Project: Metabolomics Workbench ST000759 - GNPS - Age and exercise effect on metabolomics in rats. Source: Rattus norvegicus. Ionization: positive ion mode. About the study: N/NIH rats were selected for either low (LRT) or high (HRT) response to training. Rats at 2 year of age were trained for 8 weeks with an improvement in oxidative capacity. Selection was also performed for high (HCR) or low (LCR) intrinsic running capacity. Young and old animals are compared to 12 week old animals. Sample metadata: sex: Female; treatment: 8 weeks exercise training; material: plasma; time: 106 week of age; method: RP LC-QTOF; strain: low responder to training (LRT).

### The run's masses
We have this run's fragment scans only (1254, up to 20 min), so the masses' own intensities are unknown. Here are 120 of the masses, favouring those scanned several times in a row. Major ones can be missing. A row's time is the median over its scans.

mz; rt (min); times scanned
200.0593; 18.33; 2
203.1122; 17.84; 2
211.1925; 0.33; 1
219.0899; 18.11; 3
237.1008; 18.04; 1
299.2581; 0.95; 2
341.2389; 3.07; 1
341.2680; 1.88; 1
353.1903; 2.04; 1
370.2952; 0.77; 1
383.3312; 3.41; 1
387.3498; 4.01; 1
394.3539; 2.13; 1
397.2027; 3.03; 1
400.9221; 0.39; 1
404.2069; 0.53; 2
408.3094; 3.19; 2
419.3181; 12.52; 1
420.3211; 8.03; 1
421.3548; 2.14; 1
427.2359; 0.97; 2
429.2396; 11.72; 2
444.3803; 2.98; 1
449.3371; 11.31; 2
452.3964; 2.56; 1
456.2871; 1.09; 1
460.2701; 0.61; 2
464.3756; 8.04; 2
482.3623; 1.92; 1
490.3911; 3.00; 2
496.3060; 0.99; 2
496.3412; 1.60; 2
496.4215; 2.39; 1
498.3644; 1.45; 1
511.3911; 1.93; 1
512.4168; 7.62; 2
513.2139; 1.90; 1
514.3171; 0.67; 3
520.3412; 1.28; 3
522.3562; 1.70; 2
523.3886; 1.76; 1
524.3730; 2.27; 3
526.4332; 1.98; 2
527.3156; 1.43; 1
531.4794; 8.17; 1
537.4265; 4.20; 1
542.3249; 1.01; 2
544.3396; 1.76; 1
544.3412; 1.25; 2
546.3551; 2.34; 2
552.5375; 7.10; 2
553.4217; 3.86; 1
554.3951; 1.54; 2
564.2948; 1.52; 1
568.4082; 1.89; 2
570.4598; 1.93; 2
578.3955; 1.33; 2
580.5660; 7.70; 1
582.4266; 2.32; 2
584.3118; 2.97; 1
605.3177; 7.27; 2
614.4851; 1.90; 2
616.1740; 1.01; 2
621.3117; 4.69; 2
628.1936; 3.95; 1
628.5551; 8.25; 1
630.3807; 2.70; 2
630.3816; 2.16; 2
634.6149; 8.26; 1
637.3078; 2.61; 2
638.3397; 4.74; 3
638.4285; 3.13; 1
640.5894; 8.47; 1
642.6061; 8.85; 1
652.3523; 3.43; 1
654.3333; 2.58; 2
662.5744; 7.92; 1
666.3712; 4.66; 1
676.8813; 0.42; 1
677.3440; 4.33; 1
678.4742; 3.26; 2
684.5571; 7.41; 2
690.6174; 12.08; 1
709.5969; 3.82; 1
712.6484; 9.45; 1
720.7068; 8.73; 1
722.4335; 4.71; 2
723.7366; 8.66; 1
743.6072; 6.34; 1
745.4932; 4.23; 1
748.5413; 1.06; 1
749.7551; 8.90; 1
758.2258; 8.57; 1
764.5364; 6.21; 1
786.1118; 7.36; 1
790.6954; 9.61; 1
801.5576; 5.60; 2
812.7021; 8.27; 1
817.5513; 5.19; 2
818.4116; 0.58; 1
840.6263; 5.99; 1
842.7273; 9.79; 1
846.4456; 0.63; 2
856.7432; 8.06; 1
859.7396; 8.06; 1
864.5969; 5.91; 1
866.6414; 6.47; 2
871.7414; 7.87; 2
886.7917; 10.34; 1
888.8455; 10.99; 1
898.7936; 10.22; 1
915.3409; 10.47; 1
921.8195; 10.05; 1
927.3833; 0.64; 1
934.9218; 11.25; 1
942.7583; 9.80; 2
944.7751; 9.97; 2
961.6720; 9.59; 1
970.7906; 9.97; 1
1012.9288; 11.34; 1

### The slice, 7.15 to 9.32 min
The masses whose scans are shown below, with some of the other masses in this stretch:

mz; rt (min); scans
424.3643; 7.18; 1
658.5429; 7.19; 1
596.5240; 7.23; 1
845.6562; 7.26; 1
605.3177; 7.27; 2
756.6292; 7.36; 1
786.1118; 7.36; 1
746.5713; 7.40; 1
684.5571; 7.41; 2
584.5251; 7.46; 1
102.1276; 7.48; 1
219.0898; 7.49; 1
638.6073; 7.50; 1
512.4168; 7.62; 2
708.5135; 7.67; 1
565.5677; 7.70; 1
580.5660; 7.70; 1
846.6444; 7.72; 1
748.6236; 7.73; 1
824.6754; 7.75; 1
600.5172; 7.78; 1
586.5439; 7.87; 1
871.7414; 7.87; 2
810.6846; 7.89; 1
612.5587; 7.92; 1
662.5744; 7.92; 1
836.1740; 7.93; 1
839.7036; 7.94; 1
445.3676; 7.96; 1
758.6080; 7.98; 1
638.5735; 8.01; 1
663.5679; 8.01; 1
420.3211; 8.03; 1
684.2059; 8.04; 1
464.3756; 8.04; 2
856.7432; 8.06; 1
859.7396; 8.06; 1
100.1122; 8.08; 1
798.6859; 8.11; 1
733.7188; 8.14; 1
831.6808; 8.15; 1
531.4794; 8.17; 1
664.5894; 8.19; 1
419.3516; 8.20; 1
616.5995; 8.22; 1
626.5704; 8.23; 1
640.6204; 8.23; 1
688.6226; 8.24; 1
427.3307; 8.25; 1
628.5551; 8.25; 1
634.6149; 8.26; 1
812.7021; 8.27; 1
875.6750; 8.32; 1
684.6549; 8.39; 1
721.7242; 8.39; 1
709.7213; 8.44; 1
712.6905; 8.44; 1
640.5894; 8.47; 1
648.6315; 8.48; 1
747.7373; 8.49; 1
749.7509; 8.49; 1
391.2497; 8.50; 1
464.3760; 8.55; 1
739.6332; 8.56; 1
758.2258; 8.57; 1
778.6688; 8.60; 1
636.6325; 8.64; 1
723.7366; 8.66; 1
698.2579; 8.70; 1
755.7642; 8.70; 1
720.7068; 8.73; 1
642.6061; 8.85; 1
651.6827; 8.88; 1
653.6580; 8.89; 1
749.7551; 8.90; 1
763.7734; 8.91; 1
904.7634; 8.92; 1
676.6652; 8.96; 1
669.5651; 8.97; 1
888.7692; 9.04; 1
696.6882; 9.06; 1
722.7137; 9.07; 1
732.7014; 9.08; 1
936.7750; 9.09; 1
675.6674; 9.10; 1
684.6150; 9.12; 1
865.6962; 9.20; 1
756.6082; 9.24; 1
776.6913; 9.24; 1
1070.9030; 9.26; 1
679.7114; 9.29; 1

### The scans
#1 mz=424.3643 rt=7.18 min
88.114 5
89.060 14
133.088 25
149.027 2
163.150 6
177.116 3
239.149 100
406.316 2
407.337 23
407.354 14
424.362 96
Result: Best ion formula, uncertain: C22H50NO6+.
Annotated peaks: 424.362 = C22H50NO6+ precursor; 407.337 = C22H47O6+; 239.149 = C10H23O6+; 163.150 = C12H19+

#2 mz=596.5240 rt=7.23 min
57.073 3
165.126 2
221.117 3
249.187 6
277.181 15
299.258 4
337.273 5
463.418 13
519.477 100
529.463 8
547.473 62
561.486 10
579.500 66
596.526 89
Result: Best ion formula, uncertain: C36H70NO5+.
Annotated peaks: 596.526 = C36H70NO5+ precursor; 579.500 = C36H67O5+; 561.486 = C36H65O4+; 547.473 = C35H63O4+; 529.463 = C35H61O3+; 519.477 = C34H63O3+; 463.418 = C30H55O3+; 337.273 = C21H37O3+; 299.258 = C18H35O3+; 277.181 = C17H25O3+; 249.187 = C16H25O2+

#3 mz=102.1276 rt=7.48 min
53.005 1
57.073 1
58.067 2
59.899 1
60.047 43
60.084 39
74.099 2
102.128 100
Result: Best ion formula, uncertain: C6H16N+.

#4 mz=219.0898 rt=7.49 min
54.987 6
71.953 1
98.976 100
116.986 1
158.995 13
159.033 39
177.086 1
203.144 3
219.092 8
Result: Reads as metal adduct ion.

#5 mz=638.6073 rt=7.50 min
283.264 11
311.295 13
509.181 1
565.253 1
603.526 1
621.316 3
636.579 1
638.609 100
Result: Best ion formula, uncertain: C40H80NO4+.
Annotated peaks: 638.609 = C40H80NO4+ precursor; 311.295 = C20H39O2+; 283.264 = C18H35O2+

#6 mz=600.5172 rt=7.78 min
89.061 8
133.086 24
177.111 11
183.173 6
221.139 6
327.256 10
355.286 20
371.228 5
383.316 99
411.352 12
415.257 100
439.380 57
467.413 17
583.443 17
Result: Composition C35H70NO6+; not identified further.
Annotated peaks: 467.413 = C29H55O4+; 439.380 = C27H51O4+; 383.316 = C23H43O4+; 355.286 = C21H39O4+; 183.173 = C12H23O+

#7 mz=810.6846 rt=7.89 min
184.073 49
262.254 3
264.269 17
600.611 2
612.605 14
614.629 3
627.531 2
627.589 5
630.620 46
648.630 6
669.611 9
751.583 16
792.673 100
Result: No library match. Formula: undetermined. Mass differences fit H2O to 792.673, C6H12O6 to 630.620.

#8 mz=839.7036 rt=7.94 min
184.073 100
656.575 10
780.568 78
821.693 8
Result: Likely formula C49H95N2O6P ([M+H]+, ion C49H96N2O6P+).
Annotated peaks: 821.693 = C49H94N2O5P+; 656.575 = C39H79NO4P+; 184.073 = C5H15NO4P+

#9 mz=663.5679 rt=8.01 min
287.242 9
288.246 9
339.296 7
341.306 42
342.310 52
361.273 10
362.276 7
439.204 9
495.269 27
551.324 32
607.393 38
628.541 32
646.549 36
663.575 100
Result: Best ion formula, uncertain: C40H75N2O5+.

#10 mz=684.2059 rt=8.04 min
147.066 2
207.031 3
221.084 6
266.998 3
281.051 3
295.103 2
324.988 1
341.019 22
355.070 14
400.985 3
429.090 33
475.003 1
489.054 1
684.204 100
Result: Reads as siloxane background ion.

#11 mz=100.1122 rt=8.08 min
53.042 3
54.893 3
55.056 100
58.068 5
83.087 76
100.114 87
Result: Composition C6H14N+; not identified further.

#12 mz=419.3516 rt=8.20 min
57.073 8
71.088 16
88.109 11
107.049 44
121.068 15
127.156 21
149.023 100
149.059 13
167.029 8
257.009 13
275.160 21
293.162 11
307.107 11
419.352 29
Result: Best ion formula, uncertain: C27H47O3+. May be an in-source fragment.

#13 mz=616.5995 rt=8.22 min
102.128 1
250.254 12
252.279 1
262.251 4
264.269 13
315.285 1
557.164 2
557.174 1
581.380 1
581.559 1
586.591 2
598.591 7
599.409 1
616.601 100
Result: Best ion formula, uncertain: C41H78NO2+. This ion alone may not settle the call.
Annotated peaks: 616.601 = C41H78NO2+ precursor; 598.591 = C41H76NO+; 586.591 = C40H76NO+; 264.269 = C18H34N+; 250.254 = C17H32N+; 102.128 = C6H16N+

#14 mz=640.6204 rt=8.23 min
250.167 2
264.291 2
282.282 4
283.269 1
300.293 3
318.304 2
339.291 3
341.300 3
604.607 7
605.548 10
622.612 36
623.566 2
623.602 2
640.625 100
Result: Tentatively the lipid Cer 40:0;O3 (C40H81NO4, [M+H]+). A better scan would help confirm this.
Annotated peaks: 640.625 = C40H82NO4+ precursor; 623.602 = C40H79O4+; 622.612 = C40H80NO3+; 604.607 = C40H78NO2+; 339.291 = C21H39O3+; 318.304 = C18H40NO3+; 282.282 = C18H36NO+

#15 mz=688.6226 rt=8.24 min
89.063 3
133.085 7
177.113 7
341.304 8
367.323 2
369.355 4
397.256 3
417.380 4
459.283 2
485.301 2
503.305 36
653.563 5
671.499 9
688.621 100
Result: Composition C42H83NNaO4+; not identified further. This ion alone may not settle the call.

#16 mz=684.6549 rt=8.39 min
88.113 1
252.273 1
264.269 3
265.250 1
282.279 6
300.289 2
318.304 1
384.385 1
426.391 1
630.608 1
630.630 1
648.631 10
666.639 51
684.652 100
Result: Tentatively the lipid Cer 42:0;O4 (C42H85NO5, [M+H]+).
Annotated peaks: 684.652 = C42H86NO5+ precursor; 666.639 = C42H84NO4+; 648.631 = C42H82NO3+; 300.289 = C18H38NO2+; 282.279 = C18H36NO+; 264.269 = C18H34N+

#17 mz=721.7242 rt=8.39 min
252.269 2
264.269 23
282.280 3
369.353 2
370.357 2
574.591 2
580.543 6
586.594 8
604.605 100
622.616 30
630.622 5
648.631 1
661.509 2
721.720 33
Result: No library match. Tentative formulas, best first: C46H93N2O3+ 0.12.

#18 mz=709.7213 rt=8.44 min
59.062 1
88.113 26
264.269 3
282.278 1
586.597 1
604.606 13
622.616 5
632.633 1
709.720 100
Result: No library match. Tentative formulas, best first: C45H93N2O3+ 0.12. By mass alone: 88.113 C5H14N+.

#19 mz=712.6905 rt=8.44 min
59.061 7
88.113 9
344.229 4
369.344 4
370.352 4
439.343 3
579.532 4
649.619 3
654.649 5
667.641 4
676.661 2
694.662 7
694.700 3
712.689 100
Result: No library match. Formula: undetermined. By mass alone: 88.113 C5H14N+, 59.061 C2H7N2+.

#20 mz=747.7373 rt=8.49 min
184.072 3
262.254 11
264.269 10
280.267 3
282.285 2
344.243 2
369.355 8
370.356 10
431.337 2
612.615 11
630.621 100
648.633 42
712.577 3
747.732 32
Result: Tentatively the lipid Cer 48:3;O2 (C48H91NO3, [M+NH4]+).
Annotated peaks: 747.732 = C48H95N2O3+ precursor; 648.633 = C42H82NO3+; 630.621 = C42H80NO2+; 369.355 = C27H45+; 264.269 = C18H34N+; 262.254 = C18H32N+

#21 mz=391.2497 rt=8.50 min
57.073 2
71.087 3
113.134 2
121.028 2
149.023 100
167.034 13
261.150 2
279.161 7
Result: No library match. Tentative formulas, best first: C23H35O5+ 0.74. The first would be C23H34O5 as [M+H]+. If C23H35O5+: assigned ions: 279.161 C16H23O4+, 167.034 C8H7O4+, 149.023 C8H5O3+.

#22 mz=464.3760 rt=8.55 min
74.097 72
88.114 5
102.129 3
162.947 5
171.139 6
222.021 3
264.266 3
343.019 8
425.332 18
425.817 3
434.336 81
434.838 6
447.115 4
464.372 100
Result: Best ion formula, uncertain: C28H50NO4+. A better scan would help confirm this.

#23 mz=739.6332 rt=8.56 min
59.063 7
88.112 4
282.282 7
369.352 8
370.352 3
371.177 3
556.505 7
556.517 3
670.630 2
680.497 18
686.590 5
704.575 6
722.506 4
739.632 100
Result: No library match. Formula: undetermined. By mass alone: 88.112 C5H14N+.

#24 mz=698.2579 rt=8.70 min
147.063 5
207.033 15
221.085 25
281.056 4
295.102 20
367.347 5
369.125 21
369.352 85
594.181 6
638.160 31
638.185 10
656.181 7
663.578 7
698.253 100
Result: Reads as siloxane background ion. A better scan would help confirm this.

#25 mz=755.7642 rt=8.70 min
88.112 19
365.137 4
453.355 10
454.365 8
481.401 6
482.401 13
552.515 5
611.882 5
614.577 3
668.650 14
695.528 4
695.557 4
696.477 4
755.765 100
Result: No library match. Formula: undetermined. By mass alone: 88.112 C5H14N+.

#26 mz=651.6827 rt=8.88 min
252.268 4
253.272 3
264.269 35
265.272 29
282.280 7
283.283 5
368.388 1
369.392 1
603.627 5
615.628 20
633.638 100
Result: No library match. Tentative formulas, best first: C42H87N2O2+ 0.11.

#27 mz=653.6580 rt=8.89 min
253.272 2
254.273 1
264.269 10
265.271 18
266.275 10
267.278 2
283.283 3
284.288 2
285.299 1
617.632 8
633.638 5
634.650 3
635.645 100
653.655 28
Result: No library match. Tentative formulas, best first: C41H85N2O3+ 0.78; C46H85O+ 0.22. The first would be C41H84N2O3 as [M+H]+. If C41H85N2O3+: peaks explained: 635.645 C41H83N2O2+, 617.632 C41H81N2O+, 264.269 C18H34N+. Mass differences fit H2O to 635.645.

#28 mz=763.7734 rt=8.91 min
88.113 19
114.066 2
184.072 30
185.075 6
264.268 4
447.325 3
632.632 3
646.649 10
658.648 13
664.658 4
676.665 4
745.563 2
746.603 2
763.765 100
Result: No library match. Formula: undetermined. By mass alone: 114.066 C4H8N3O+, 88.113 C5H14N+.

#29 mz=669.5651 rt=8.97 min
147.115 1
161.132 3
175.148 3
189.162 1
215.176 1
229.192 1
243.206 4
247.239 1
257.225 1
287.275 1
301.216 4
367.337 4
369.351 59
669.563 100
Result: Tentatively CC(C=CC1=C(C)CCCC1(C)C)=CC=CC(C)=CC(=O)OC1CCC2(C)C(=CCC3C2CCC2(C)C(C(C)CCCC(C)C)CCC32)C1 or a related isomer (C47H72O2, [M+H]+).
Annotated peaks: 669.563 = C47H73O2+ precursor; 369.351 = C27H45+; 367.337 = C27H43+; 301.216 = C20H29O2+; 175.148 = C13H19+; 161.132 = C12H17+
Ranked candidates for C47H72O2 [M+H]+: CC(C=CC1=C(C)CCCC1(C)C)=CC=CC(C)=CC(=O)OC1CCC2(C)C(=CCC3C2CCC2(C)C(C(C)CCCC(C)C)CCC32)C1, p=0.26; CC(C=CC1=C(C)CCCC1(C)C)=CC=CC(C)=CC(=O)OC1CCC2(C)C(=CCC3C4CC(C(C)CCCC(C)C)CC4(C)CCC32)C1, p=0.11; not listed, p=0.63

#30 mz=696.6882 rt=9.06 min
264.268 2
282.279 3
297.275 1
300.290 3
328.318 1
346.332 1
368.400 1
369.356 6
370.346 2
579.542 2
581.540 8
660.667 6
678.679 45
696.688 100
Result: Tentatively the lipid Cer 44:0;O3 (C44H89NO4, [M+H]+).
Annotated peaks: 696.688 = C44H90NO4+ precursor; 678.679 = C44H88NO3+; 660.667 = C44H86NO2+; 300.290 = C18H38NO2+; 282.279 = C18H36NO+; 264.268 = C18H34N+

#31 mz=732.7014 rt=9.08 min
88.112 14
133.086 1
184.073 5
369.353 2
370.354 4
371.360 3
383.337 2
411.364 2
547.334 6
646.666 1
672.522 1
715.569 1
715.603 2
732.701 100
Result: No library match. Formula: undetermined. By mass alone: 88.112 C5H14N+.

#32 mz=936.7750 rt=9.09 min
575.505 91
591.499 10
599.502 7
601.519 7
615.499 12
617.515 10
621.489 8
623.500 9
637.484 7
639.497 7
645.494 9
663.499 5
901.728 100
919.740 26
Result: Best ion formula, uncertain: C59H102NO7+.
Annotated peaks: 919.740 = C59H99O7+; 901.728 = C59H97O6+; 663.499 = C43H67O5+; 639.497 = C41H67O5+; 637.484 = C41H65O5+; 623.500 = C41H67O4+; 621.489 = C41H65O4+; 617.515 = C39H69O5+; 615.499 = C39H67O5+; 601.519 = C39H69O4+; 599.502 = C39H67O4+; 591.499 = C37H67O5+; 575.505 = C37H67O4+

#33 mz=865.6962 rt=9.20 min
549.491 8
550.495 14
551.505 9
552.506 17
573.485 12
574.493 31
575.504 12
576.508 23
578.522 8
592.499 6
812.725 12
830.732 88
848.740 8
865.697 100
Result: Best ion formula, uncertain: C53H94NaO7+. This ion alone may not settle the call.

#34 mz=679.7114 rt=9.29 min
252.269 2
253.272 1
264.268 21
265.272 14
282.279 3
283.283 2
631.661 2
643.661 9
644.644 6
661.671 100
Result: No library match. Tentative formulas, best first: C44H91N2O2+ 0.29.

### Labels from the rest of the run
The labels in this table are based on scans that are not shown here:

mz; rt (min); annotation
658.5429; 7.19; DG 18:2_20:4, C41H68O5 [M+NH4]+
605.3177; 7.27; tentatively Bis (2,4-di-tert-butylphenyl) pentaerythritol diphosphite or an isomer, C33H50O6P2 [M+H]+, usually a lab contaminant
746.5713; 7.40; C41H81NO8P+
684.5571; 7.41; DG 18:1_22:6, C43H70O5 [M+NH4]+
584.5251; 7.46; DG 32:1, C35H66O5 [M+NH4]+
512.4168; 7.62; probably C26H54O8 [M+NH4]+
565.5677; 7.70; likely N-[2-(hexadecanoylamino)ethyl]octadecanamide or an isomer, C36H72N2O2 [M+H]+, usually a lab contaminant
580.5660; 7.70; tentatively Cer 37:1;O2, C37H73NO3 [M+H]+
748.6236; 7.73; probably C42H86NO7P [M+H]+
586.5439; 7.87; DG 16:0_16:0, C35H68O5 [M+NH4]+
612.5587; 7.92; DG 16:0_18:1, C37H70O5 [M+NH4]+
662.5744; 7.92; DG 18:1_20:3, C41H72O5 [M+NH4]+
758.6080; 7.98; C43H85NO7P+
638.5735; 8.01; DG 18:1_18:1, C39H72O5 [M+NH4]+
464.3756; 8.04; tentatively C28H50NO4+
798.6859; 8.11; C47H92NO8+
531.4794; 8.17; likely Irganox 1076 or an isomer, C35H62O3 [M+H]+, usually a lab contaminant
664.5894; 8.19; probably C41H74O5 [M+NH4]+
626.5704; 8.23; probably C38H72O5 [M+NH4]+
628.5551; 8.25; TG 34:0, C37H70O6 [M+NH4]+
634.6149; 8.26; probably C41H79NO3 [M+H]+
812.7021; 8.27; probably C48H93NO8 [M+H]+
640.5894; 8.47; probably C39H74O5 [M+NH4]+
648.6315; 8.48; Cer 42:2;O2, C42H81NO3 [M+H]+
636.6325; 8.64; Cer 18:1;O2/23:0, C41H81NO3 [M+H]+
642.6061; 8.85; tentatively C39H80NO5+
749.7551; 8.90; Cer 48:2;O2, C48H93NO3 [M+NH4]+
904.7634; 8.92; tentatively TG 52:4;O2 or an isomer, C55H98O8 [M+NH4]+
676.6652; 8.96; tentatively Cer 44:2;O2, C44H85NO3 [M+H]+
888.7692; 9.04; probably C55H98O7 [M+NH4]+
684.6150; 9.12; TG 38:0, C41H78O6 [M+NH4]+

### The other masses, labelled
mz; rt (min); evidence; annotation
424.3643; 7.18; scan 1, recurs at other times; tentatively C22H50NO6+ (perhaps background, or a peak's tail)
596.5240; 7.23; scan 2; tentatively C36H70NO5+
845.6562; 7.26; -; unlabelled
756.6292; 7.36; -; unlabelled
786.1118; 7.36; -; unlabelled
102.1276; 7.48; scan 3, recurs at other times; tentatively C6H16N+ (perhaps background, or a peak's tail)
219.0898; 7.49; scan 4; probably a metal adduct ion
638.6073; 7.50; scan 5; tentatively C40H80NO4+
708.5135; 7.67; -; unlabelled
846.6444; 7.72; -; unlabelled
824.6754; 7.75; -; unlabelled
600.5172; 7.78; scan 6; C35H70NO6+
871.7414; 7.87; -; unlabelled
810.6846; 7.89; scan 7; unlabelled
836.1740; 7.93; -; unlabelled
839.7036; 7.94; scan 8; probably C49H95N2O6P [M+H]+
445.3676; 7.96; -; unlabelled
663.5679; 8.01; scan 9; tentatively C40H75N2O5+
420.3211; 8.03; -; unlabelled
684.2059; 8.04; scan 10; probably a siloxane background ion
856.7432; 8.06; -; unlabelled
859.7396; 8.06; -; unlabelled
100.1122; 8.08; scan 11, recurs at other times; probably C6H14N+ (perhaps background, or a peak's tail)
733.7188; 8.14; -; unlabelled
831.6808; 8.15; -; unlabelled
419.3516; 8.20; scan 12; tentatively C27H47O3+
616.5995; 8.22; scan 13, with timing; probably [M+H-H2O]+ of the molecule that gives 634.6149 (C41H79NO3)
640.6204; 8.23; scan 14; tentatively Cer 40:0;O3, C40H81NO4 [M+H]+
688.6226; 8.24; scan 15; probably C42H83NNaO4+
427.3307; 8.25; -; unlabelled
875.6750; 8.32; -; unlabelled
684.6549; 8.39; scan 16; tentatively Cer 42:0;O4, C42H85NO5 [M+H]+
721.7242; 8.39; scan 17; unlabelled
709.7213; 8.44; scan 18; unlabelled
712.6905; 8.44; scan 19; unlabelled
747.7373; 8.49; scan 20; tentatively Cer 48:3;O2, C48H91NO3 [M+NH4]+
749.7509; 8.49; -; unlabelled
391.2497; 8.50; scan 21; unlabelled
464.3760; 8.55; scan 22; tentatively C28H50NO4+
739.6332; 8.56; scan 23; unlabelled
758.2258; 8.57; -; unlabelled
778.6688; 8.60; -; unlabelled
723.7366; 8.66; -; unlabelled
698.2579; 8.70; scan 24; probably a siloxane background ion
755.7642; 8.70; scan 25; unlabelled
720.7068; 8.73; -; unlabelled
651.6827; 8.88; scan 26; unlabelled
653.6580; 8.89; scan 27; unlabelled
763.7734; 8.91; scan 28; unlabelled
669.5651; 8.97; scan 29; tentatively CC(C=CC1=C(C)CCCC1(C)C)=CC=CC(C)=CC(=O)OC1CCC2(C)C(=CCC3C2CCC2(C)C(C(C)CCCC(C)C)CCC32)C1 or an isomer, C47H72O2 [M+H]+
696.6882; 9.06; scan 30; tentatively Cer 44:0;O3, C44H89NO4 [M+H]+
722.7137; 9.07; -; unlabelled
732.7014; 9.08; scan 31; unlabelled
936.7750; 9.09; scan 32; tentatively C59H102NO7+
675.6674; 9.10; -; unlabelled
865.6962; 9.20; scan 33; tentatively C53H94NaO7+
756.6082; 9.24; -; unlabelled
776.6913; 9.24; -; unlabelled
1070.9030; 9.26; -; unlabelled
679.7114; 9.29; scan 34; unlabelled

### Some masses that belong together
- At 8.26 min, 2 masses probably come from one molecule, C41H79NO3: 634.6149 [M+H]+ and 616.5995 [M+H-H2O]+.